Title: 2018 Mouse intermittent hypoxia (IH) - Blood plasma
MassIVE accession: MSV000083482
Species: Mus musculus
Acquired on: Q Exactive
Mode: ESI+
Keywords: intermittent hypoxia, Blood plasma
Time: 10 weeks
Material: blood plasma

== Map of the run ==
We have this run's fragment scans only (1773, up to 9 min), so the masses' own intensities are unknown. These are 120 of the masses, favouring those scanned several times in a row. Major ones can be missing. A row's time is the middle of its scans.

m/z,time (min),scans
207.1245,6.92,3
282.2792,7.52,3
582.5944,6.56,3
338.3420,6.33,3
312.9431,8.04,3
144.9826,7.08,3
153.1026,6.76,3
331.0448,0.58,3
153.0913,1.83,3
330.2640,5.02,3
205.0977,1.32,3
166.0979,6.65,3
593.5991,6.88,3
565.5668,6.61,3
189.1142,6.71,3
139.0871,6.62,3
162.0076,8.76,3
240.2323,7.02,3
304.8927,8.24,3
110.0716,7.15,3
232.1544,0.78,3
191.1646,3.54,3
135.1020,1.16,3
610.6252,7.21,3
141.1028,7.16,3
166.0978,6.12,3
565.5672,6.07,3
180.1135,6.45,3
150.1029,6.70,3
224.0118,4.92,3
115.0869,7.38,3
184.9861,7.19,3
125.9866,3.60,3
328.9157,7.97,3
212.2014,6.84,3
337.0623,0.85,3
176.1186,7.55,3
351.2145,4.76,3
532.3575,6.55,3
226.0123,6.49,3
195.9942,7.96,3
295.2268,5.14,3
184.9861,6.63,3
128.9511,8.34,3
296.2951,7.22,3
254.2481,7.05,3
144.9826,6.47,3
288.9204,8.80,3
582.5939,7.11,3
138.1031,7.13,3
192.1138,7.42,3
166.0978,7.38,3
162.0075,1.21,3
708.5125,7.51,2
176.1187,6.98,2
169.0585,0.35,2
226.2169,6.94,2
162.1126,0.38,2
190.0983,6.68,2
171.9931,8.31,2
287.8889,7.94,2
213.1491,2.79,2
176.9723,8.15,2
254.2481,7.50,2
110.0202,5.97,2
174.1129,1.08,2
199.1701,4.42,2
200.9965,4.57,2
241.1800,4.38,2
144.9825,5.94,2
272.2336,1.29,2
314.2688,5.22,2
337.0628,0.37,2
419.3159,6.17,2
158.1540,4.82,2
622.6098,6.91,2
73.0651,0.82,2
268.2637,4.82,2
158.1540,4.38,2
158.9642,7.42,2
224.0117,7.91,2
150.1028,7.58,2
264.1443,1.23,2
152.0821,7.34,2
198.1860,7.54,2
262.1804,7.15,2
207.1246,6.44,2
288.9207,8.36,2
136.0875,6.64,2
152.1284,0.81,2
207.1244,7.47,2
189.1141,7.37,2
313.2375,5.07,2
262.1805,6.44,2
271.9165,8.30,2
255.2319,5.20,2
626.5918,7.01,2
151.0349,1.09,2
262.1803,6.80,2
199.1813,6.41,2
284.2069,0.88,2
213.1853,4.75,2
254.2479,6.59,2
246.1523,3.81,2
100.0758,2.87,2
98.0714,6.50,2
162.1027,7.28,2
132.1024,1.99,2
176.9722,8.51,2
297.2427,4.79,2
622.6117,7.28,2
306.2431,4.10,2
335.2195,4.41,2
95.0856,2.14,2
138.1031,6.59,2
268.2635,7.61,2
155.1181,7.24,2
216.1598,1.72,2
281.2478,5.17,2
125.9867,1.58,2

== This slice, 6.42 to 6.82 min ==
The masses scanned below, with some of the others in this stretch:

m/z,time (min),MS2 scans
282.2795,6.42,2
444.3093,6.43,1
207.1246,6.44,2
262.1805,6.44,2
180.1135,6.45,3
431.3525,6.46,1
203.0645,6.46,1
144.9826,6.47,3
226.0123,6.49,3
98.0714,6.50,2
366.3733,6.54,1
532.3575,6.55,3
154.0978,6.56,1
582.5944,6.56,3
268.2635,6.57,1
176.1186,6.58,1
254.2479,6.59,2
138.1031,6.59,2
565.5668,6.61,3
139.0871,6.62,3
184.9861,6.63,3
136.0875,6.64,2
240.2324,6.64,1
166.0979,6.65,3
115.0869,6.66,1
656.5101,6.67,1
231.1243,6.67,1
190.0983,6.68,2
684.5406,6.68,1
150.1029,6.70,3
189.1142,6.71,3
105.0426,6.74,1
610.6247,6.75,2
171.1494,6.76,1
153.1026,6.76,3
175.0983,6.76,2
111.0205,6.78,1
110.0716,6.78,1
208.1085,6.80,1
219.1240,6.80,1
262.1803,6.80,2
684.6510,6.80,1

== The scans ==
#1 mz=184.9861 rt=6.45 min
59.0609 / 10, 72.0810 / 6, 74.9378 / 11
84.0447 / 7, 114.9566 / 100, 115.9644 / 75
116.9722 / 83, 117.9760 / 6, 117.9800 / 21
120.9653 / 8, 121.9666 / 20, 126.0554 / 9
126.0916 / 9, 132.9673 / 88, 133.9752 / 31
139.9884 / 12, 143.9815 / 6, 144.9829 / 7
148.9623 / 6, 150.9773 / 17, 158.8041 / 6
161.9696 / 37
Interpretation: Likely inorganic or metal-containing ion. (p = 0.80)

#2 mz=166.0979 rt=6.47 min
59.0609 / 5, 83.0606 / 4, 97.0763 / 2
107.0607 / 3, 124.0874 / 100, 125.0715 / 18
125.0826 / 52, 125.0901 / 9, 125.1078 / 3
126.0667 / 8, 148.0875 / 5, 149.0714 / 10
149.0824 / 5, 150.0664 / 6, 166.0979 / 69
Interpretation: C8H12N3O+; most likely C8H11N3O as [M+H]+. No structure assigned. (p = 0.88).
Peak assignments: 59.0609 = C2H7N2+ | 124.0874 = C6H10N3+ | 125.0715 = C6H9N2O+ | 126.0667 = C5H8N3O+ | 148.0875 = C8H10N3+ | 149.0714 = C8H9N2O+ | 150.0664 = C7H8N3O+ | 166.0979 = precursor
Structure candidates for C8H11N3O [M+H]+, most likely first: N-(2,5-dimethylpyrimidin-4-yl)acetamide, CC(=O)Nc1nc(C)ncc1C (in silico) 0.09 | CC(=O)Nc1cnc(C)nc1C (in silico) 0.04 | CC(=O)Nc1nc(C)cnc1C (in silico) 0.04 | not listed 0.83

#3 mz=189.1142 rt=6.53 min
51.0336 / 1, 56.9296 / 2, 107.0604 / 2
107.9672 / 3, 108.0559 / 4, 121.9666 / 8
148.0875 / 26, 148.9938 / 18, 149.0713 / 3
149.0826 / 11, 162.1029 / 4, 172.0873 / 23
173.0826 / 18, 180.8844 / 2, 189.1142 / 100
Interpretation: Best ion formula, uncertain: C10H13N4+. A better scan would help confirm this. (p = 0.69).
Peak assignments: 107.0604 = C6H7N2+ | 108.0559 = C5H6N3+ | 148.0875 = C8H10N3+ | 149.0826 = C7H9N4+ | 162.1029 = C9H12N3+ | 172.0873 = C10H10N3+ | 173.0826 = C9H9N4+ | 189.1142 = precursor

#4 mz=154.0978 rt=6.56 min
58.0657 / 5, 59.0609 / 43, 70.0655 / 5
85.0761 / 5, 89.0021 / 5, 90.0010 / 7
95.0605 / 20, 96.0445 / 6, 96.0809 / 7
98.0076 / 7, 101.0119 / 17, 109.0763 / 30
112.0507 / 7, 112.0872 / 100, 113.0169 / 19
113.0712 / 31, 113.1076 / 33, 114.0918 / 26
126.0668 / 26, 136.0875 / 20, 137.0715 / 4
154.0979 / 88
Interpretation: Composition C7H12N3O+; not identified further. (p = 1.00).
Peak assignments: 58.0657 = C3H8N+ | 59.0609 = C2H7N2+ | 70.0655 = C4H8N+ | 85.0761 = C4H9N2+ | 95.0605 = C5H7N2+ | 96.0445 = C5H6NO+ | 96.0809 = C6H10N+ | 109.0763 = C6H9N2+ | 112.0507 = C4H6N3O+ | 112.0872 = C5H10N3+ | 113.0712 = C5H9N2O+ | 114.0918 = C6H12NO+ | 126.0668 = C5H8N3O+ | 136.0875 = C7H10N3+ | 137.0715 = C7H9N2O+ | 154.0979 = precursor

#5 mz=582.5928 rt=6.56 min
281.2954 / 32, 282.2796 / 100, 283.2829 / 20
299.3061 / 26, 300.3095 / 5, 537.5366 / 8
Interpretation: Likely N-[2-(hexadecanoylamino)ethyl]octadecanamide, CCCCCCCCCCCCCCCCCC(=O)NCCNC(=O)CCCCCCCCCCCCCCC or a close isomer (C36H72N2O2, [M+NH4]+). (p = 0.71).
Peak assignments: 281.2954 = C18H37N2+ | 282.2796 = C18H36NO+ | 299.3061 = C18H39N2O+ | 537.5366 = C34H69N2O2+

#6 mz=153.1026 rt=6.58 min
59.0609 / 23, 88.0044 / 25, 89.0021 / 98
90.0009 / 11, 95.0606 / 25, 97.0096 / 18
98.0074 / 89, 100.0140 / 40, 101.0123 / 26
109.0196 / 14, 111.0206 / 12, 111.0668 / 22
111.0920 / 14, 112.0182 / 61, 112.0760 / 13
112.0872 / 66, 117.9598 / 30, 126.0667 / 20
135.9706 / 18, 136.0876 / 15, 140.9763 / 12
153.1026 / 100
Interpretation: Best ion formula, uncertain: C8H13N2O+. A better scan would help confirm this. Much of the strong signal is not assigned to this ion.

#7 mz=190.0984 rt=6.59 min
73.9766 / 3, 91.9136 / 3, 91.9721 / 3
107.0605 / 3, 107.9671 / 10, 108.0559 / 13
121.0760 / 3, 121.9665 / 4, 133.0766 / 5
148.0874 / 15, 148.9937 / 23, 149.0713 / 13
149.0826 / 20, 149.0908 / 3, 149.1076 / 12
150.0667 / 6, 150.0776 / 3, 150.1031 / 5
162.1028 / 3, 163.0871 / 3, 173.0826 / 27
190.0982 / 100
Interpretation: Best ion formula, uncertain: C10H12N3O+. This spectrum alone may not be enough to confirm it.

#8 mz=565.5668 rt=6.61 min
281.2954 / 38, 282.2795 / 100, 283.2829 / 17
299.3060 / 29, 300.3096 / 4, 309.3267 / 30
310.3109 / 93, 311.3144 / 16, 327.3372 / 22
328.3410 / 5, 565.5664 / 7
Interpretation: Comes out with scan 5, and the two masses fit one molecule, C36H72N2O2, as [M+NH4]+ there and [M+H]+ here. Likely N-[2-(hexadecanoylamino)ethyl]octadecanamide, CCCCCCCCCCCCCCCCCC(=O)NCCNC(=O)CCCCCCCCCCCCCCC or a close isomer (C36H72N2O2, [M+H]+). (p = 0.73).
Peak assignments: 281.2954 = C18H37N2+ | 282.2795 = C18H36NO+ | 299.3060 = C18H39N2O+ | 309.3267 = C20H41N2+ | 310.3109 = C20H40NO+ | 327.3372 = C20H43N2O+ | 565.5664 = precursor

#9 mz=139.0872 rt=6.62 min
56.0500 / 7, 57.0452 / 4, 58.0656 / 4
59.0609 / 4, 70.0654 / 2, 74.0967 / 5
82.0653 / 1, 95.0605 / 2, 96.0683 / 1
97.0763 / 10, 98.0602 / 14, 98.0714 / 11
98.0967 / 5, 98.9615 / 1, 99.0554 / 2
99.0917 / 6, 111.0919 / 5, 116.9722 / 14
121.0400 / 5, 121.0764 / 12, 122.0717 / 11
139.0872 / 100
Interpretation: Best ion formula, uncertain: C7H11N2O+. (p = 0.81).
Peak assignments: 56.0500 = C3H6N+ | 57.0452 = C2H5N2+ | 58.0656 = C3H8N+ | 59.0609 = C2H7N2+ | 70.0654 = C4H8N+ | 82.0653 = C5H8N+ | 95.0605 = C5H7N2+ | 97.0763 = C5H9N2+ | 98.0602 = C5H8NO+ | 99.0554 = C4H7N2O+ | 111.0919 = C6H11N2+ | 121.0764 = C7H9N2+ | 139.0872 = precursor

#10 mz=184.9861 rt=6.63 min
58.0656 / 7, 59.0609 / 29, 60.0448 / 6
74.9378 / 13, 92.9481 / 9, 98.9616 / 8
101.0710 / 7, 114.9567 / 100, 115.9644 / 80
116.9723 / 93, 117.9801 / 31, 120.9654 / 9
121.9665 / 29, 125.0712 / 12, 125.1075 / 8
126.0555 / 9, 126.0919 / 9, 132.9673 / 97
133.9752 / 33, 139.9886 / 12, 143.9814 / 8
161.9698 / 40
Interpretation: Likely inorganic or metal-containing ion. A better scan would help confirm this. (p = 0.78)

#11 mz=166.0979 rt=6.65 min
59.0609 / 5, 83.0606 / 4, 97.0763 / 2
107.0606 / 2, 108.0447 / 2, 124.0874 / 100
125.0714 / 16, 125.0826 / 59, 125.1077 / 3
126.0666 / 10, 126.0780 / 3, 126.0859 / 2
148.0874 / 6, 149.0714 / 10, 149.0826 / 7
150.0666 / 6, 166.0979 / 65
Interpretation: C8H12N3O+; most likely C8H11N3O as [M+H]+. No structure assigned. (p = 0.88).
Peak assignments: 59.0609 = C2H7N2+ | 83.0606 = C4H7N2+ | 124.0874 = C6H10N3+ | 125.0714 = C6H9N2O+ | 126.0666 = C5H8N3O+ | 148.0874 = C8H10N3+ | 149.0714 = C8H9N2O+ | 150.0666 = C7H8N3O+ | 166.0979 = precursor
Structure candidates for C8H11N3O [M+H]+, most likely first: N-(2,5-dimethylpyrimidin-4-yl)acetamide, CC(=O)Nc1nc(C)ncc1C (in silico) 0.09 | CC(=O)Nc1cnc(C)nc1C (in silico) 0.04 | CC(=O)Nc1nc(C)cnc1C (in silico) 0.04 | not listed 0.83

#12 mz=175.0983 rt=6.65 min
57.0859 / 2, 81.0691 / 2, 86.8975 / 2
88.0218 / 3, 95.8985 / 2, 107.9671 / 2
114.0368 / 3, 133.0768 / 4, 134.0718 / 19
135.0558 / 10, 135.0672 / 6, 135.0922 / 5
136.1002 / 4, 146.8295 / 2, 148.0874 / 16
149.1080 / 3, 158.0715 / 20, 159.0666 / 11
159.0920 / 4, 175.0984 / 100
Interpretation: Best ion formula, uncertain: C9H11N4+. (p = 0.70).
Peak assignments: 81.0691 = C6H9+ | 133.0768 = C8H9N2+ | 134.0718 = C7H8N3+ | 135.0672 = C6H7N4+ | 135.0922 = C8H11N2+ | 148.0874 = C8H10N3+ | 158.0715 = C9H8N3+ | 159.0666 = C8H7N4+ | 175.0984 = precursor

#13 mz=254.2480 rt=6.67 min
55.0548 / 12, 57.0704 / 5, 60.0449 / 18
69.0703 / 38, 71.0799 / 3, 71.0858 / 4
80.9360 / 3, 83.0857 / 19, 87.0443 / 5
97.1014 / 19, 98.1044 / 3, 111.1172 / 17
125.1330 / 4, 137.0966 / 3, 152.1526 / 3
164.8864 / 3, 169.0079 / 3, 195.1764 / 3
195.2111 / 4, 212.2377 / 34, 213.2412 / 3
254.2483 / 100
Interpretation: C16H32NO+; most likely C16H31NO as [M+H]+. No structure assigned. (p = 0.79).
Peak assignments: 55.0548 = C4H7+ | 57.0704 = C4H9+ | 60.0449 = C2H6NO+ | 69.0703 = C5H9+ | 71.0858 = C5H11+ | 83.0857 = C6H11+ | 97.1014 = C7H13+ | 111.1172 = C8H15+ | 125.1330 = C9H17+ | 137.0966 = C9H13O+ | 195.2111 = C14H27+ | 212.2377 = C14H30N+ | 254.2483 = precursor

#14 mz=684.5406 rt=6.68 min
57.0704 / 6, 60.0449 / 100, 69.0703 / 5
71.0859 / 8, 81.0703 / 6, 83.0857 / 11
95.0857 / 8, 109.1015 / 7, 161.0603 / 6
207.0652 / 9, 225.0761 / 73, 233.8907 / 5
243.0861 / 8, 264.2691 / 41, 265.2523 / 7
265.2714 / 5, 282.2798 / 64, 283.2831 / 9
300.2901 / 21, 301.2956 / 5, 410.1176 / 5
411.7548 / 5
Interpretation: HexCer 18:1;O2/15:1, C39H73NO8, [M+H]+; hexosylceramide by its class-specific fragments.
Peak assignments: 57.0704 = C4H9+ | 60.0449 = C2H6NO+ | 69.0703 = C5H9+ | 71.0859 = C5H11+ | 81.0703 = C6H9+ | 83.0857 = C6H11+ | 95.0857 = C7H11+ | 109.1015 = C8H13+ | 161.0603 = C10H9O2+ | 207.0652 = C11H11O4+ | 225.0761 = C11H13O5+ | 243.0861 = C11H15O6+ | 264.2691 = C18H34N+ | 265.2523 = C18H33O+ | 282.2798 = C18H36NO+ | 300.2901 = C18H38NO2+

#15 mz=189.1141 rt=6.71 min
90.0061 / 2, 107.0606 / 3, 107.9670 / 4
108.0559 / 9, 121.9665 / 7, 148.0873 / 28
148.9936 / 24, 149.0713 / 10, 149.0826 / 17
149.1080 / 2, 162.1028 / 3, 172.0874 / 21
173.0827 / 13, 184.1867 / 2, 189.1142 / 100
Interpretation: Best ion formula, uncertain: C10H13N4+. A better scan would help confirm this. (p = 0.59).
Peak assignments: 107.0606 = C6H7N2+ | 108.0559 = C5H6N3+ | 148.0873 = C8H10N3+ | 149.0826 = C7H9N4+ | 149.1080 = C9H13N2+ | 162.1028 = C9H12N3+ | 172.0874 = C10H10N3+ | 173.0827 = C9H9N4+ | 189.1142 = precursor

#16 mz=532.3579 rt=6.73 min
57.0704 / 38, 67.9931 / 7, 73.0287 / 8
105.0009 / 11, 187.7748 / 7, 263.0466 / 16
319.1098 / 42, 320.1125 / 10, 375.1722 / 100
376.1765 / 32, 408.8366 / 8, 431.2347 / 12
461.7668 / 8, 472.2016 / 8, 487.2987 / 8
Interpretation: Low-mass fragments fit 73.0287 C3H5O2+, 57.0704 C4H9+.

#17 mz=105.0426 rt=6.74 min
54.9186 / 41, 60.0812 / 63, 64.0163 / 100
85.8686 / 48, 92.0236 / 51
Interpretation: Best ion formula, uncertain: C4H6N2Na+.

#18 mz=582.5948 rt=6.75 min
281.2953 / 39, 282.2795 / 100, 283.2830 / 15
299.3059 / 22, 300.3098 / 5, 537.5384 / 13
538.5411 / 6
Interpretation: Likely N-[2-(hexadecanoylamino)ethyl]octadecanamide, CCCCCCCCCCCCCCCCCC(=O)NCCNC(=O)CCCCCCCCCCCCCCC or a close isomer (C36H72N2O2, [M+NH4]+). (p = 0.71).
Peak assignments: 281.2953 = C18H37N2+ | 282.2795 = C18H36NO+ | 299.3059 = C18H39N2O+ | 537.5384 = C34H69N2O2+

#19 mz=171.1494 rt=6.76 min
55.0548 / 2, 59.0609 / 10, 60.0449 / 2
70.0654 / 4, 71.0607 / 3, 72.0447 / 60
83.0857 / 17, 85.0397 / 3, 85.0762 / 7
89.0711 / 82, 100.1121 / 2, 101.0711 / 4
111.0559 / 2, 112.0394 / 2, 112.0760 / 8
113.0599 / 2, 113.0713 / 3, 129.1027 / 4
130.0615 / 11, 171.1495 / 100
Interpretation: C9H19N2O+; most likely C9H18N2O as [M+H]+. No structure assigned. (p = 0.87).
Peak assignments: 59.0609 = C2H7N2+ | 70.0654 = C4H8N+ | 72.0447 = C3H6NO+ | 83.0857 = C6H11+ | 85.0762 = C4H9N2+ | 89.0711 = C3H9N2O+ | 101.0711 = C4H9N2O+ | 112.0760 = C6H10NO+ | 129.1027 = C6H13N2O+ | 171.1495 = precursor
Structure candidates for C9H18N2O [M+H]+, most likely first: 3-Cyclohexyl-1,1-dimethylurea, CN(C)C(=O)NC1CCCCC1 0.27 | not listed 0.73

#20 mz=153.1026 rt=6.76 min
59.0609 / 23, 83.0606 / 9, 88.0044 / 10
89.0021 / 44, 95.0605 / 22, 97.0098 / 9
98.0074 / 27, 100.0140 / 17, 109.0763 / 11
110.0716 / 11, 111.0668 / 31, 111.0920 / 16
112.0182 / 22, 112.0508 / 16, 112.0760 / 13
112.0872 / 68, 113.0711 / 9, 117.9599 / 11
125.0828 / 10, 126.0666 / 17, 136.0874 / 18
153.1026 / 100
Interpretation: Mass differences fit C2H2O to 111.0920. Low-mass fragments fit 113.0711 C5H9N2O+, 112.0872 C5H10N3+, 112.0760 C6H10NO+, 111.0920 C6H11N2+, 111.0668 C4H7N4+, 110.0716 C5H8N3+, 109.0763 C6H9N2+, 95.0605 C5H7N2+, 83.0606 C4H7N2+, 59.0609 C2H7N2+. Possible markers: 110.0716 (histidine immonium).

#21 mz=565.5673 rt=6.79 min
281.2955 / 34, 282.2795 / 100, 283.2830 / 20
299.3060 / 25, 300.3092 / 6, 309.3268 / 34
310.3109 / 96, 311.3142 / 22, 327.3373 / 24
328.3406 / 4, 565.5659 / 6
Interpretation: This mass peaks at the same time as that of scan 5, and the two masses fit one molecule, C36H72N2O2, as [M+NH4]+ there and [M+H]+ here. Likely N-[2-(hexadecanoylamino)ethyl]octadecanamide, CCCCCCCCCCCCCCCCCC(=O)NCCNC(=O)CCCCCCCCCCCCCCC or a close isomer (C36H72N2O2, [M+H]+). (p = 0.73).
Peak assignments: 281.2955 = C18H37N2+ | 282.2795 = C18H36NO+ | 299.3060 = C18H39N2O+ | 309.3268 = C20H41N2+ | 310.3109 = C20H40NO+ | 327.3373 = C20H43N2O+ | 565.5659 = precursor

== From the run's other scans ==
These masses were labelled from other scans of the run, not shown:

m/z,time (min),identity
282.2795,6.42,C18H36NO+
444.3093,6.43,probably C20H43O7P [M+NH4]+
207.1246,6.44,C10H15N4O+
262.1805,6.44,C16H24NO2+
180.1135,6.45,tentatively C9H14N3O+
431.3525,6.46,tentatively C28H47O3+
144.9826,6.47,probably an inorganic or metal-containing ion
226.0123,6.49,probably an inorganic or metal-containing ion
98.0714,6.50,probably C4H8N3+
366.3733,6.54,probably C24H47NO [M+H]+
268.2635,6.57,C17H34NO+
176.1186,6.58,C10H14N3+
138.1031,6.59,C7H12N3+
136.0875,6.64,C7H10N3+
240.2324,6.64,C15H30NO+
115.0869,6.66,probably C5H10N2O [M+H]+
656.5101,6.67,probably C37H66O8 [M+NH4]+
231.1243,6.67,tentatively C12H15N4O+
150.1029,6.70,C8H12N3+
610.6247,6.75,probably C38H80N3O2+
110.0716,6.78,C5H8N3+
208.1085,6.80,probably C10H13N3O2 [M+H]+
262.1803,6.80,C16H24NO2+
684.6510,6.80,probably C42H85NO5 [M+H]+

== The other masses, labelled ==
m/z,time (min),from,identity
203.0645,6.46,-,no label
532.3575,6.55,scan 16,no label
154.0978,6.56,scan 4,C7H12N3O+
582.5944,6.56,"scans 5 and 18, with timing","probably [M+NH4]+ of the molecule that gives 565.5668 (likely N-[2-(hexadecanoylamino)ethyl]octadecanamide or an isomer), usually a lab contaminant"
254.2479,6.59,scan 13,probably C16H31NO [M+H]+
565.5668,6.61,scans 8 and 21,"likely N-[2-(hexadecanoylamino)ethyl]octadecanamide or an isomer, C36H72N2O2 [M+H]+, usually a lab contaminant"
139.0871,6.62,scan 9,tentatively C7H11N2O+
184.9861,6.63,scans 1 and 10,probably an inorganic or metal-containing ion
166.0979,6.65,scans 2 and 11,probably C8H11N3O [M+H]+
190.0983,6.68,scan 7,tentatively C10H12N3O+
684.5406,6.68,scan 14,"HexCer 18:1;O2/15:1, C39H73NO8 [M+H]+"
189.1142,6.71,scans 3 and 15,tentatively C10H13N4+
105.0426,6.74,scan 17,tentatively C4H6N2Na+
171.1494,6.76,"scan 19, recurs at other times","probably C9H18N2O [M+H]+ (perhaps background, or a peak's tail)"
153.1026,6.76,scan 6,tentatively C8H13N2O+ (the spectrum may be mixed)
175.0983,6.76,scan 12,tentatively C9H11N4+
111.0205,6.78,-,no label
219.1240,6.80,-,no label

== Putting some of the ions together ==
- At 6.61 min, 2 masses probably come from one molecule, likely N-[2-(hexadecanoylamino)ethyl]octadecanamide or an isomer (C36H72N2O2), usually a lab contaminant: 565.5668 [M+H]+ and 582.5944 [M+NH4]+.